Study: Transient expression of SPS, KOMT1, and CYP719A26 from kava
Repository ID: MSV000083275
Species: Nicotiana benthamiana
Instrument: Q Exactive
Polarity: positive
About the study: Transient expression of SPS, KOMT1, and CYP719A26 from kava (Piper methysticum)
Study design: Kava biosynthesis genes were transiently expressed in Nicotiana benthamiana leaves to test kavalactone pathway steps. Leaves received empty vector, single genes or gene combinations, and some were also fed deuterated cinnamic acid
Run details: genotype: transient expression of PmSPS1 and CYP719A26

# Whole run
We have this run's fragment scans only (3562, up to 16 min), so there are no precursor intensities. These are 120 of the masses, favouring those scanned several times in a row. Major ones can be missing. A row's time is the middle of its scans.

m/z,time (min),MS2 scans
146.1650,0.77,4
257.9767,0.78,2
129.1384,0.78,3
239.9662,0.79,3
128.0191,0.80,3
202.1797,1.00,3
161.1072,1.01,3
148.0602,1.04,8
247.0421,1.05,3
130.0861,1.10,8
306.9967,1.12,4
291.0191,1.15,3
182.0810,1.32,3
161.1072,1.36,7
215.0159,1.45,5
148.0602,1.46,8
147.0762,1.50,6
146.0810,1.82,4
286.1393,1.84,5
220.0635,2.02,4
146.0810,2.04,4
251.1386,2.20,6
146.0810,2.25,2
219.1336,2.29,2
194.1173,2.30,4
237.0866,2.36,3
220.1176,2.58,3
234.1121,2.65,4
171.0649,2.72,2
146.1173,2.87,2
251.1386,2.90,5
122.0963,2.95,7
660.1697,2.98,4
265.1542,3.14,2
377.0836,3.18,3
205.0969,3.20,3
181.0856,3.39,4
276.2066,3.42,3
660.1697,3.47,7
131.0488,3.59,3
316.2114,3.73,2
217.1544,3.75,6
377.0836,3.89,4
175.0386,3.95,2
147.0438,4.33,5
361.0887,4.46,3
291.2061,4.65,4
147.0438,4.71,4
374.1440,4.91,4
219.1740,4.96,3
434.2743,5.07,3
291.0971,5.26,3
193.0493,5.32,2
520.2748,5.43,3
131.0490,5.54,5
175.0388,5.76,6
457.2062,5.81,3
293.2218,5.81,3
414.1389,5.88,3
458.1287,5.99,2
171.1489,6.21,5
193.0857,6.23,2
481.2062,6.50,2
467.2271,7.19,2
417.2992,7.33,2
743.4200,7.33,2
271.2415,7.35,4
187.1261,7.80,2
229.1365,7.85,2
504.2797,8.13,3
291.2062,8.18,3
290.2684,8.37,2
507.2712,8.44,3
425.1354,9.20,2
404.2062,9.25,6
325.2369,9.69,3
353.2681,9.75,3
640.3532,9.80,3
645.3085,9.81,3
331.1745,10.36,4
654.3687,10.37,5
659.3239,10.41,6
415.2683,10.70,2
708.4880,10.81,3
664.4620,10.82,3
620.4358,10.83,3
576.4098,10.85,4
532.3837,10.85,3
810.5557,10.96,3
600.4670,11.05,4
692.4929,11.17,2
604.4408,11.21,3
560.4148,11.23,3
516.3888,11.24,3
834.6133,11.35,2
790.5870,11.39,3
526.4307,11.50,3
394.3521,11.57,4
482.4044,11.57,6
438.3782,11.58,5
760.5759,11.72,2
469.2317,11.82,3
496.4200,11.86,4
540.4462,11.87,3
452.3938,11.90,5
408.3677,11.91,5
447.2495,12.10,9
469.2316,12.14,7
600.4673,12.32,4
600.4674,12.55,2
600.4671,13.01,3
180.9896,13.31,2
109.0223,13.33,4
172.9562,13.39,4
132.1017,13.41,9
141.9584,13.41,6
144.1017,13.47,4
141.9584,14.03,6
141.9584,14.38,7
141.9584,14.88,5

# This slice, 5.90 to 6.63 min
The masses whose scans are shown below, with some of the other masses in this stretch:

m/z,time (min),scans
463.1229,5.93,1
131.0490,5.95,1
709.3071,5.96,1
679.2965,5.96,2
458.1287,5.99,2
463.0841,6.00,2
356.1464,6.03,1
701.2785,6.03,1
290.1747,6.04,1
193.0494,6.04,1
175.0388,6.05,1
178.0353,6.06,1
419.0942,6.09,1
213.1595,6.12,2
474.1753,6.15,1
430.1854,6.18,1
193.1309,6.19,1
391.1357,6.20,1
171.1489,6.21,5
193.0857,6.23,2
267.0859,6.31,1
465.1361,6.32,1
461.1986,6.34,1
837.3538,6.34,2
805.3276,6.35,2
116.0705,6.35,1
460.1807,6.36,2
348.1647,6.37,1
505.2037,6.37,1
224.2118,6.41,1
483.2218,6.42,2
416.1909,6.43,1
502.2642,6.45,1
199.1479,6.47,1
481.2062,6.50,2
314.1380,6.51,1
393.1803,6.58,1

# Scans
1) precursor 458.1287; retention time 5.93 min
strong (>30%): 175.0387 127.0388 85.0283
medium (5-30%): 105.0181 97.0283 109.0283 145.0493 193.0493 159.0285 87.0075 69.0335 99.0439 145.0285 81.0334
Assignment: Ion C19H24NO12+, likely [M+NH4]+ of C19H20O12; structure open. Estimated probability 0.98.
Peak formulas, by exact mass:
69.0335 C4H5O+
81.0334 C5H5O+
85.0283 C4H5O2+
87.0075 C3H3O3+
97.0283 C5H5O2+
99.0439 C5H7O2+
105.0181 C3H5O4+
109.0283 C6H5O2+
127.0388 C6H7O3+
145.0285 C9H5O2+
145.0493 C6H9O4+
159.0285 C6H7O5+
175.0387 C10H7O3+
193.0493 C10H9O4+

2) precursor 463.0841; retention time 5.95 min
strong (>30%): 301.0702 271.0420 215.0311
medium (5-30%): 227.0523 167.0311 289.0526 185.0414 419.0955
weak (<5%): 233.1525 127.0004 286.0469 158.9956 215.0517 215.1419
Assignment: Appears at about the same time as scan 1, and together they fit one molecule, C19H20O12, as [M+NH4]+ there and [M+Na]+ here. That would make the ion C19H20NaO12+.
Peak formulas, by exact mass:
127.0004 C3H4NaO4+
167.0311 C6H8NaO4+
185.0414 C6H10NaO5+
215.0311 C10H8NaO4+
227.0523 C8H12NaO6+
271.0420 C9H12NaO8+
289.0526 C9H14NaO9+
301.0702 C16H13O6+
419.0955 C18H20NaO10+

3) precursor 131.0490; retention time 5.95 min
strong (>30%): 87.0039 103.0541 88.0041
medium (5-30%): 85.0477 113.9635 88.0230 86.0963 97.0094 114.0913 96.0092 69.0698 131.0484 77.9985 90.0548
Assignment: Losses from the precursor: CO to 103.0541. Low-mass fragments fit 103.0541 C8H7+, 69.0698 C5H9+.

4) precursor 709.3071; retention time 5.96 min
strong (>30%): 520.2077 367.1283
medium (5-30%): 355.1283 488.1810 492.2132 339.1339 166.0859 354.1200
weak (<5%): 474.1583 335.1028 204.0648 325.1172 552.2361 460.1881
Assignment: Formula candidates: C36H45N4O11+, score 0.08. Low-mass fragments fit 166.0859 C9H12NO2+.

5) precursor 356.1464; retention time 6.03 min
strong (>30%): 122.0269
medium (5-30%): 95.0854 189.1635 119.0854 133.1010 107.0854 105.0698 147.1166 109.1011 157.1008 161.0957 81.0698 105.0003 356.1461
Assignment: Low-mass fragments fit 157.1008 C12H13+, 147.1166 C11H15+, 133.1010 C10H13+, 119.0854 C9H11+, 109.1011 C8H13+, 107.0854 C8H11+, 105.0698 C8H9+, 95.0854 C7H11+, 81.0698 C6H9+.

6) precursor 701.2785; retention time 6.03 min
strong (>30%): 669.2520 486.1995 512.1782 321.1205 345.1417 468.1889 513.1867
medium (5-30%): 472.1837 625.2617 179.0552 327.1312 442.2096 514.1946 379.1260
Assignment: Ion C35H42N4NaO10+, likely [M+Na]+ of C35H42N4O10; structure open. Estimated probability 0.93. Class: Tetrapyrroles and derivatives.
Chance of each structure for C35H42N4O10 [M+Na]+:
Hv-NCC-1, COC(=O)C1C(=O)c2c([nH]c(Cc3[nH]c(C=O)c(C)c3CCO)c2C)C1c1[nH]c(CC2NC(=O)C(C(O)CO)=C2C)c(C)c1CCC(=O)O: 40%
other: 60%
Peak formulas, by exact mass:
321.1205 C17H18N2NaO3+
327.1312 C16H20N2NaO4+
345.1417 C16H22N2NaO5+
379.1260 C19H20N2NaO5+
442.2096 C25H29N3NaO3+
468.1889 C26H27N3NaO4+
472.1837 C25H27N3NaO5+
486.1995 C26H29N3NaO5+
512.1782 C27H27N3NaO6+
514.1946 C27H29N3NaO6+
625.2617 C33H38N4NaO7+
669.2520 C34H38N4NaO9+

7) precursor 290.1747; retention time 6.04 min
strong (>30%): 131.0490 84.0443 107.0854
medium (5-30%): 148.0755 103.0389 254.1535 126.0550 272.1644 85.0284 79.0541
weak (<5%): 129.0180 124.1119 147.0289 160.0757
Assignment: Ion formula C17H24NO3+; adduct and structure open. Estimated probability 0.99. Class: Cinnamic acids and derivatives.
Peak formulas, by exact mass:
79.0541 C6H7+
84.0443 C4H6NO+
85.0284 C4H5O2+
103.0389 C4H7O3+
107.0854 C8H11+
124.1119 C8H14N+
126.0550 C6H8NO2+
131.0490 C9H7O+
148.0755 C9H10NO+
254.1535 C17H20NO+
272.1644 C17H22NO2+

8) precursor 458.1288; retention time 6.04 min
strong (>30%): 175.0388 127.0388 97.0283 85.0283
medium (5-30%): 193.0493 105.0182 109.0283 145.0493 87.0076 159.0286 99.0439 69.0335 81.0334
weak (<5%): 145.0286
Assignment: Ion C19H24NO12+, likely [M+NH4]+ of C19H20O12; structure open. Estimated probability 0.98.
Peak formulas, by exact mass:
69.0335 C4H5O+
81.0334 C5H5O+
85.0283 C4H5O2+
87.0076 C3H3O3+
97.0283 C5H5O2+
99.0439 C5H7O2+
105.0182 C3H5O4+
109.0283 C6H5O2+
127.0388 C6H7O3+
145.0286 C9H5O2+
145.0493 C6H9O4+
159.0286 C6H7O5+
175.0388 C10H7O3+
193.0493 C10H9O4+

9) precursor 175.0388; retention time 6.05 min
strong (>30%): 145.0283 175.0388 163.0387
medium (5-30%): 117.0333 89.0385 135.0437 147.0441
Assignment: Ion formula C10H7O3+; adduct and structure open. Estimated probability 1.00. Class: Cinnamic acids and derivatives.
Peak formulas, by exact mass:
89.0385 C7H5+
117.0333 C8H5O+
145.0283 C9H5O2+
147.0441 C9H7O2+
175.0388 precursor

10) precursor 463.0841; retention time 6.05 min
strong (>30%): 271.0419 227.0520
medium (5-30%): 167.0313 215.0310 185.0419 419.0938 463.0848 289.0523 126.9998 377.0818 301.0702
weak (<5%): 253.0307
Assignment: Comes out with scan 1, and together they fit one molecule, C19H20O12, as [M+NH4]+ there and [M+Na]+ here. So this ion is probably C19H20NaO12+.
Peak formulas, by exact mass:
126.9998 C3H4NaO4+
167.0313 C6H8NaO4+
185.0419 C6H10NaO5+
215.0310 C10H8NaO4+
227.0520 C8H12NaO6+
271.0419 C9H12NaO8+
289.0523 C9H14NaO9+
301.0702 C16H13O6+
419.0938 C18H20NaO10+
463.0848 precursor

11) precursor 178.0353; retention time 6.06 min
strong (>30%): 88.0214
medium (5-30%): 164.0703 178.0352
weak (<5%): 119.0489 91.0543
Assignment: Ion formula C6H12NOS2+; adduct and structure open. Estimated probability 0.97.
Peak formulas, by exact mass:
88.0214 C3H6NS+
178.0352 precursor

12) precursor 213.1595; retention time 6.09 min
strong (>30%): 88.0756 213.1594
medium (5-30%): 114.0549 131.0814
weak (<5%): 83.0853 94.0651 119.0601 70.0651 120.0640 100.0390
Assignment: Ion C11H21N2O2+, likely [M+H]+ of C11H20N2O2; structure open. Estimated probability 0.96. Class: Oxazinanes.
Chance of each structure for C11H20N2O2 [M+H]+:
N-cyclohexylmorpholine-4-carboxamide, O=C(NC1CCCCC1)N1CCOCC1: 43%
other: 57%
Peak formulas, by exact mass:
88.0756 C4H10NO+
114.0549 C5H8NO2+
131.0814 C5H11N2O2+
213.1594 precursor

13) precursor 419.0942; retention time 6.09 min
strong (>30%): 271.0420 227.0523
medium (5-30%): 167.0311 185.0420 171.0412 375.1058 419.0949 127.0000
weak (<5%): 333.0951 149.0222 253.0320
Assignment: Ion C18H20NaO10+, likely [M+Na]+ of C18H20O10; structure open. Estimated probability 0.98.
Chance of each structure for C18H20O10 [M+Na]+:
O=C(O)CC(=O)OCC1OC(OC(=O)C=Cc2ccccc2)C(O)C(O)C1O (in silico): 20%
other: 80%
Peak formulas, by exact mass:
127.0000 C3H4NaO4+
167.0311 C6H8NaO4+
171.0412 C9H8NaO2+
185.0420 C6H10NaO5+
227.0523 C8H12NaO6+
271.0420 C9H12NaO8+
419.0949 precursor

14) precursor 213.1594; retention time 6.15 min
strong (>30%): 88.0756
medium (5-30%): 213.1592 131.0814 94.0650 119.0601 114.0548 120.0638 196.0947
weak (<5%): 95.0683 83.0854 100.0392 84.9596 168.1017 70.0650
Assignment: Ion C11H21N2O2+, likely [M+H]+ of C11H20N2O2; structure open. Estimated probability 0.94. Class: Oxazinanes.
Chance of each structure for C11H20N2O2 [M+H]+:
N-cyclohexylmorpholine-4-carboxamide, O=C(NC1CCCCC1)N1CCOCC1: 43%
other: 57%
Peak formulas, by exact mass:
83.0854 C6H11+
88.0756 C4H10NO+
94.0650 C6H8N+
114.0548 C5H8NO2+
131.0814 C5H11N2O2+
213.1592 precursor

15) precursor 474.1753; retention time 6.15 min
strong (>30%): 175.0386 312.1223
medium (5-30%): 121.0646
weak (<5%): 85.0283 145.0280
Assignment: Formula only (level 4): ion C24H28NO9+; adduct uncertain.
Peak formulas, by exact mass:
85.0283 C4H5O2+
121.0646 C8H9O+
175.0386 C10H7O3+
312.1223 C18H18NO4+

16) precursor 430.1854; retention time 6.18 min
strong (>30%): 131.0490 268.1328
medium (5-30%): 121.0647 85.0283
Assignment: Ion formula C23H28NO7+; adduct and structure open. Estimated probability 1.00. Class: Organooxygen compounds.
Peak formulas, by exact mass:
85.0283 C4H5O2+
121.0647 C8H9O+
131.0490 C9H7O+
268.1328 C17H18NO2+

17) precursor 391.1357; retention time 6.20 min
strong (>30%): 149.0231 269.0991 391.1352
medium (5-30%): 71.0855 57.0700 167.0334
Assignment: Formula candidates: C18H24NaO8+, score 0.66. The first would be C18H24O8 as [M+Na]+. Assuming C18H24NaO8+: assigned ions: 269.0991 C11H18NaO6+, 167.0334 C8H7O4+, 149.0231 C8H5O3+, 71.0855 C5H11+, 57.0700 C4H9+.

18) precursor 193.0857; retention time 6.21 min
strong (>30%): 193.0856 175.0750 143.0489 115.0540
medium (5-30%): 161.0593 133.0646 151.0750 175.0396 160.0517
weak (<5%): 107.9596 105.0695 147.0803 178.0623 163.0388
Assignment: Ion formula C11H13O3+; adduct and structure open. Estimated probability 1.00. Class: Cinnamic acids and derivatives.
Peak formulas, by exact mass:
105.0695 C8H9+
115.0540 C9H7+
133.0646 C9H9O+
143.0489 C10H7O+
147.0803 C10H11O+
151.0750 C9H11O2+
161.0593 C10H9O2+
175.0750 C11H11O2+
193.0856 precursor

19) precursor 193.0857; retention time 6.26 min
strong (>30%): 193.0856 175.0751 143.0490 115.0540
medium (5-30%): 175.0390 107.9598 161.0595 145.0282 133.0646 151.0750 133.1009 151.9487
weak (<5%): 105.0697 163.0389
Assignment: Ion formula C11H13O3+; adduct and structure open. Estimated probability 1.00. Class: Cinnamic acids and derivatives.
Peak formulas, by exact mass:
105.0697 C8H9+
115.0540 C9H7+
133.0646 C9H9O+
143.0490 C10H7O+
145.0282 C9H5O2+
151.0750 C9H11O2+
161.0595 C10H9O2+
163.0389 C9H7O3+
175.0751 C11H11O2+
193.0856 precursor

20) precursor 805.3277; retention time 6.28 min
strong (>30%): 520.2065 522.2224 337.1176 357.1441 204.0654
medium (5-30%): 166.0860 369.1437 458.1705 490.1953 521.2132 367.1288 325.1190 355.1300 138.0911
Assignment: Ion C41H49N4O13+, likely [M+H]+ of C41H48N4O13; structure open. Estimated probability 0.91. Class: Tetrapyrroles and derivatives.
Peak formulas, by exact mass:
138.0911 C8H12NO+
166.0860 C9H12NO2+
204.0654 C11H10NO3+
337.1176 C19H17N2O4+
357.1441 C19H21N2O5+
367.1288 C20H19N2O5+
369.1437 C20H21N2O5+
458.1705 C26H24N3O5+
490.1953 C27H28N3O6+
520.2065 C28H30N3O7+
521.2132 C25H33N2O10+
522.2224 C28H32N3O7+

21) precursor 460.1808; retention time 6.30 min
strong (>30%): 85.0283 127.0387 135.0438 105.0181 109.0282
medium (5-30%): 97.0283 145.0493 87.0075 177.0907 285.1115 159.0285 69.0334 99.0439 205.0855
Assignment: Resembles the [M+NH4]+ spectrum of a known compound (Cc1cc(OC2OC(COC(=O)CC(=O)O)C(O)C(O)C2O)c(C(C)C)cc1O, m/z 432.1864); the precursor differs by +CO. Formula C20H26O11, [M+NH4]+. The formula is firmer than the structure.
Peak formulas, by exact mass:
69.0334 C4H5O+
85.0283 C4H5O2+
87.0075 C3H3O3+
97.0283 C5H5O2+
99.0439 C5H7O2+
105.0181 C3H5O4+
109.0282 C6H5O2+
127.0387 C6H7O3+
145.0493 C6H9O4+
159.0285 C6H7O5+
177.0907 C11H13O2+

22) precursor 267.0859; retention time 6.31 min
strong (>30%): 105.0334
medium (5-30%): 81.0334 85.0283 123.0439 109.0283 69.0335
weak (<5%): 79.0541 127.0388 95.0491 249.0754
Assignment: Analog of 4,6-O-Benzylidene-D-glucopyranose (OC1OC2COC(c3ccccc3)OC2C(O)C1O); mass difference -2.0157, -H2. Likely C13H14O6, observed as [M+H]+. The scaffold is a hypothesis.
Peak formulas, by exact mass:
69.0335 C4H5O+
79.0541 C6H7+
81.0334 C5H5O+
85.0283 C4H5O2+
105.0334 C7H5O+
127.0388 C6H7O3+
249.0754 C13H13O5+

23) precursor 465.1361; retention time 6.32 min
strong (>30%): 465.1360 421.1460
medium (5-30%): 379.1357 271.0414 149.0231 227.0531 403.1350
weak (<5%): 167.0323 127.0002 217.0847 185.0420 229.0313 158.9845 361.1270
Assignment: Comes out with scan 21, and the two masses fit one molecule, C20H26O11, as [M+NH4]+ there and [M+Na]+ here. That would make the ion C20H26NaO11+.
Chance of each structure for C20H26O11 [M+Na]+:
CC=Cc1cc(OC)c(OC2OC(COC(=O)CC(=O)O)C(O)C(O)C2O)c(OC)c1 (in silico): 18%
other: 82%
Peak formulas, by exact mass:
149.0231 C8H5O3+
227.0531 C8H12NaO6+
271.0414 C9H12NaO8+
379.1357 C17H24NaO8+
403.1350 C19H24NaO8+
421.1460 C19H26NaO9+
465.1360 precursor

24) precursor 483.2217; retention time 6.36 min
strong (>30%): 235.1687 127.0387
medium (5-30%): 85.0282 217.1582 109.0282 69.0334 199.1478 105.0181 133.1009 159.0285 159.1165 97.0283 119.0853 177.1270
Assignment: Ion formula C24H35O10+; adduct and structure open. Estimated probability 0.97. Class: Prenol lipids.
Peak formulas, by exact mass:
69.0334 C4H5O+
85.0282 C4H5O2+
97.0283 C5H5O2+
105.0181 C3H5O4+
109.0282 C6H5O2+
119.0853 C9H11+
127.0387 C6H7O3+
133.1009 C10H13+
159.0285 C6H7O5+
159.1165 C12H15+
177.1270 C12H17O+
199.1478 C15H19+
217.1582 C15H21O+
235.1687 C15H23O2+

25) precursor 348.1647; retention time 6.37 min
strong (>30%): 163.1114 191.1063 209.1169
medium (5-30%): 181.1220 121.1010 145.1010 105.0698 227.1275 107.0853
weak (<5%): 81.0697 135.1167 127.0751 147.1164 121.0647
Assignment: Ion C15H26NO8+, likely [M+NH4]+ of C15H22O8; structure open. Estimated probability 0.95.
Peak formulas, by exact mass:
81.0697 C6H9+
105.0698 C8H9+
107.0853 C8H11+
121.1010 C9H13+
135.1167 C10H15+
145.1010 C11H13+
163.1114 C11H15O+
181.1220 C11H17O2+
191.1063 C12H15O2+
209.1169 C12H17O3+
227.1275 C12H19O4+

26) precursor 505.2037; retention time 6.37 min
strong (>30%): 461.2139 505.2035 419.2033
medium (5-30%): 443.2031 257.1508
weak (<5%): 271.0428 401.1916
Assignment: Ion C24H34NaO10+, likely [M+Na]+ of C24H34O10; structure open. Estimated probability 0.97. Class: Prenol lipids.
Peak formulas, by exact mass:
257.1508 C15H22NaO2+
271.0428 C9H12NaO8+
419.2033 C21H32NaO7+
443.2031 C23H32NaO7+
461.2139 C23H34NaO8+
505.2035 precursor

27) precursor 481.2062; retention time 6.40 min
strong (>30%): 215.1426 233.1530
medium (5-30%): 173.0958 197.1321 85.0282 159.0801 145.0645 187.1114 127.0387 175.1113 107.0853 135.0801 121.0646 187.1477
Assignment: Ion formula C24H33O10+; adduct and structure open. Estimated probability 0.99. Class: Prenol lipids.
Peak formulas, by exact mass:
85.0282 C4H5O2+
107.0853 C8H11+
121.0646 C8H9O+
127.0387 C6H7O3+
135.0801 C9H11O+
145.0645 C10H9O+
159.0801 C11H11O+
173.0958 C12H13O+
175.1113 C12H15O+
187.1114 C13H15O+
187.1477 C14H19+
197.1321 C15H17+
215.1426 C15H19O+
233.1530 C15H21O2+

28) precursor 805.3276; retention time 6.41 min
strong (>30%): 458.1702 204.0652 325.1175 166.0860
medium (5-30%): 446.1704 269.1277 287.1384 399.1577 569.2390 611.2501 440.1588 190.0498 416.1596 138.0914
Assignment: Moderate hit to Ep-PxB-5, C=CC1=C(C)C(=Cc2[nH]c(C3c4[nH]c(Cc5[nH]c(C=O)c(C)c5CCOC5OC(CO)C(O)C(O)C5O)c(C)c4C(=O)C3C(=O)OC)c(CCC(=O)O)c2C)NC1=O; C41H48N4O13 as [M+H]+. The formula is firmer than the structure.
Peak formulas, by exact mass:
138.0914 C8H12NO+
166.0860 C9H12NO2+
190.0498 C10H8NO3+
204.0652 C11H10NO3+
269.1277 C16H17N2O2+
287.1384 C16H19N2O3+
325.1175 C18H17N2O4+
399.1577 C26H23O4+
416.1596 C24H22N3O4+
440.1588 C26H22N3O4+
446.1704 C25H24N3O5+
458.1702 C26H24N3O5+
611.2501 C34H35N4O7+

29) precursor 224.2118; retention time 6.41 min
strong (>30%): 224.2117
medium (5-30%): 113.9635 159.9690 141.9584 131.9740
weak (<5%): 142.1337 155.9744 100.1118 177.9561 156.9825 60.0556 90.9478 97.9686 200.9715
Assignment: Low-mass fragments fit 142.1337 C7H16N3+, 100.1118 C6H14N+.

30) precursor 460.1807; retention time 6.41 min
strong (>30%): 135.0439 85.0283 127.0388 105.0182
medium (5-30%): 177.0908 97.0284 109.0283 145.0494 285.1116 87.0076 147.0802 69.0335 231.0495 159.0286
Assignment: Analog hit: a known compound | Cc1cc(OC2OC(COC(=O)CC(=O)O)C(O)C(O)C2O)c(C(C)C)cc1O | [M+NH4]+ | delta +27.9949 | +CO. Formula C20H26O11, [M+NH4]+. The formula is firmer than the structure.
Peak formulas, by exact mass:
69.0335 C4H5O+
85.0283 C4H5O2+
87.0076 C3H3O3+
97.0284 C5H5O2+
105.0182 C3H5O4+
109.0283 C6H5O2+
127.0388 C6H7O3+
145.0494 C6H9O4+
159.0286 C6H7O5+
177.0908 C11H13O2+
231.0495 C9H11O7+

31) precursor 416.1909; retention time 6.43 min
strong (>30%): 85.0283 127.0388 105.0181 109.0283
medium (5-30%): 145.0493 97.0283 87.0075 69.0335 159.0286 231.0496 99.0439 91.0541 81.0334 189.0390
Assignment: Tentatively Cc1ccc(C(C)C)cc1OC1OC(COC(=O)CC(=O)O)C(O)C(O)C1O or a related isomer (C19H26O9, [M+NH4]+). Estimated probability 0.51.
Chance of each structure for C19H26O9 [M+NH4]+:
Cc1ccc(C(C)C)cc1OC1OC(COC(=O)CC(=O)O)C(O)C(O)C1O: 26%
Cc1ccc(C(C)C)c(OC2OC(COC(=O)CC(=O)O)C(O)C(O)C2O)c1 (in silico): 3%
other: 71%
Peak formulas, by exact mass:
69.0335 C4H5O+
81.0334 C5H5O+
85.0283 C4H5O2+
87.0075 C3H3O3+
91.0541 C7H7+
97.0283 C5H5O2+
99.0439 C5H7O2+
105.0181 C3H5O4+
109.0283 C6H5O2+
127.0388 C6H7O3+
145.0493 C6H9O4+
159.0286 C6H7O5+
189.0390 C7H9O6+
231.0496 C9H11O7+

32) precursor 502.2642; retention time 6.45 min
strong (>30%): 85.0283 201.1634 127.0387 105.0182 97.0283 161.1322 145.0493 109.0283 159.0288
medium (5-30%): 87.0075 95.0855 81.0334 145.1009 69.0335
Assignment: Ion C24H40NO10+, likely [M+NH4]+ of C24H36O10; structure open. Estimated probability 0.96. Class: Prenol lipids.
Peak formulas, by exact mass:
69.0335 C4H5O+
81.0334 C5H5O+
85.0283 C4H5O2+
87.0075 C3H3O3+
95.0855 C7H11+
97.0283 C5H5O2+
105.0182 C3H5O4+
109.0283 C6H5O2+
127.0387 C6H7O3+
145.0493 C6H9O4+
145.1009 C11H13+
159.0288 C6H7O5+
161.1322 C12H17+
201.1634 C15H21+

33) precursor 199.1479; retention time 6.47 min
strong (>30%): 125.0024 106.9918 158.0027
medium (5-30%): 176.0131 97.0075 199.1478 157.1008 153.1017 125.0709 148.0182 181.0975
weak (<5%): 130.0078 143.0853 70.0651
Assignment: Best ion formula, uncertain: C15H19+. The call may need more than this one scan. Some main peaks are unassigned, so the spectrum may be mixed.

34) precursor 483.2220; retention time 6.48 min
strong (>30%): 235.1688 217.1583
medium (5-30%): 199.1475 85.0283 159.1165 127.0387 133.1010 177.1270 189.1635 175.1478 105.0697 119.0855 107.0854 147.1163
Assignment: Elutes with scan 26, and together they fit one molecule, C24H34O10, as [M+Na]+ there and [M+H]+ here. That would make the ion C24H35O10+.
Peak formulas, by exact mass:
85.0283 C4H5O2+
105.0697 C8H9+
107.0854 C8H11+
119.0855 C9H11+
127.0387 C6H7O3+
133.1010 C10H13+
147.1163 C11H15+
159.1165 C12H15+
175.1478 C13H19+
177.1270 C12H17O+
189.1635 C14H21+
199.1475 C15H19+
217.1583 C15H21O+
235.1688 C15H23O2+

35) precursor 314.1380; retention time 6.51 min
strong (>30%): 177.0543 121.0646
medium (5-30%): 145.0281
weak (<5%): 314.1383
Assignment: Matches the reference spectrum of feruloyltyramine. Formula C18H19NO4, ion [M+H]+, structure COc1cc(C=CC(=O)NCCc2ccc(O)cc2)ccc1O. No standard was run, so an isomer is possible. Compound class: Phenols.
Peak formulas, by exact mass:
121.0646 C8H9O+
145.0281 C9H5O2+
177.0543 C10H9O3+ feruloyl acylium
314.1383 precursor

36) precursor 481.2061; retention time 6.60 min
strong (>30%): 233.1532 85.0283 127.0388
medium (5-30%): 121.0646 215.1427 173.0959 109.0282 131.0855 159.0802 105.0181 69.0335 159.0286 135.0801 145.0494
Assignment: Ion formula C24H33O10+; adduct and structure open. Estimated probability 0.99. Class: Prenol lipids.
Peak formulas, by exact mass:
69.0335 C4H5O+
85.0283 C4H5O2+
105.0181 C3H5O4+
109.0282 C6H5O2+
121.0646 C8H9O+
127.0388 C6H7O3+
131.0855 C10H11+
135.0801 C9H11O+
145.0494 C6H9O4+
159.0286 C6H7O5+
159.0802 C11H11O+
173.0959 C12H13O+
215.1427 C15H19O+
233.1532 C15H21O2+

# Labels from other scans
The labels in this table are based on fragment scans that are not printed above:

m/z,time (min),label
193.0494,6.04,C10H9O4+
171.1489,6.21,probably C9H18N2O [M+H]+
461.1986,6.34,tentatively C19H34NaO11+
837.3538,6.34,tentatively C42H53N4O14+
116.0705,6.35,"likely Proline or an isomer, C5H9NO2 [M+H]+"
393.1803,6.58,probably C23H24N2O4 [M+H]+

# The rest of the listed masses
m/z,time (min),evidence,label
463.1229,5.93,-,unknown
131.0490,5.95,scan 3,unknown
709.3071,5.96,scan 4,unknown
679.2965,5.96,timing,probably [M+H]+ of the molecule that gives 701.2785 (C35H42N4O10)
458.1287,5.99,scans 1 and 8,probably C19H20O12 [M+NH4]+
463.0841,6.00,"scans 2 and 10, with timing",probably [M+Na]+ of the molecule that gives 458.1287 (C19H20O12)
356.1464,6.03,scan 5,unknown
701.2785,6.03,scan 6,probably C35H42N4O10 [M+Na]+
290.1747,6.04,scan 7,C17H24NO3+
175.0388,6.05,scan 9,C10H7O3+
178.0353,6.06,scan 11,C6H12NOS2+
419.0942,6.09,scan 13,probably C18H20O10 [M+Na]+
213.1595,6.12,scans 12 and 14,probably C11H20N2O2 [M+H]+
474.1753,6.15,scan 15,C24H28NO9+
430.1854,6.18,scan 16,C23H28NO7+
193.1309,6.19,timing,probably [M+Na]+ of the molecule that gives 171.1489 (C9H18N2O)
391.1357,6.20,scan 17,unknown
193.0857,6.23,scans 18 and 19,C11H13O3+
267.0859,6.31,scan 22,probably C13H14O6 [M+H]+
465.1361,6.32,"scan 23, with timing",probably [M+Na]+ of the molecule that gives 460.1807 (C20H26O11)
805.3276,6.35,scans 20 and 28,"tentatively Ep-PxB-5 or an isomer, C41H48N4O13 [M+H]+"
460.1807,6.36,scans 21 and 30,probably C20H26O11 [M+NH4]+
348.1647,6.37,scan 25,probably C15H22O8 [M+NH4]+
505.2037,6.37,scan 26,probably C24H34O10 [M+Na]+
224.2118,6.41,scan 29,unknown
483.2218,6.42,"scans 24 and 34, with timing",probably [M+H]+ of the molecule that gives 505.2037 (C24H34O10)
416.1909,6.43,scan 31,"tentatively Cc1ccc(C(C)C)cc1OC1OC(COC(=O)CC(=O)O)C(O)C(O)C1O or an isomer, C19H26O9 [M+NH4]+"
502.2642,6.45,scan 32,probably C24H36O10 [M+NH4]+
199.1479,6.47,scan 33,tentatively C15H19+ (the spectrum may be mixed)
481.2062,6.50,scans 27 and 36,C24H33O10+
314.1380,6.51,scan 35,"putatively feruloyltyramine, C18H19NO4 [M+H]+"

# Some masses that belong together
- At 5.99 min, 2 masses probably come from one molecule, C19H20O12: 458.1287 [M+NH4]+ and 463.0841 [M+Na]+.
- At 6.03 min, 2 masses probably come from one molecule, C35H42N4O10: 701.2785 [M+Na]+ and 679.2965 [M+H]+.
- At 6.21 min, 2 masses probably come from one molecule, C9H18N2O: 171.1489 [M+H]+ and 193.1309 [M+Na]+.
- At 6.36 min, 2 masses probably come from one molecule, C20H26O11: 460.1807 [M+NH4]+ and 465.1361 [M+Na]+.
- At 6.37 min, 2 masses probably come from one molecule, C24H34O10: 505.2037 [M+Na]+ and 483.2218 [M+H]+.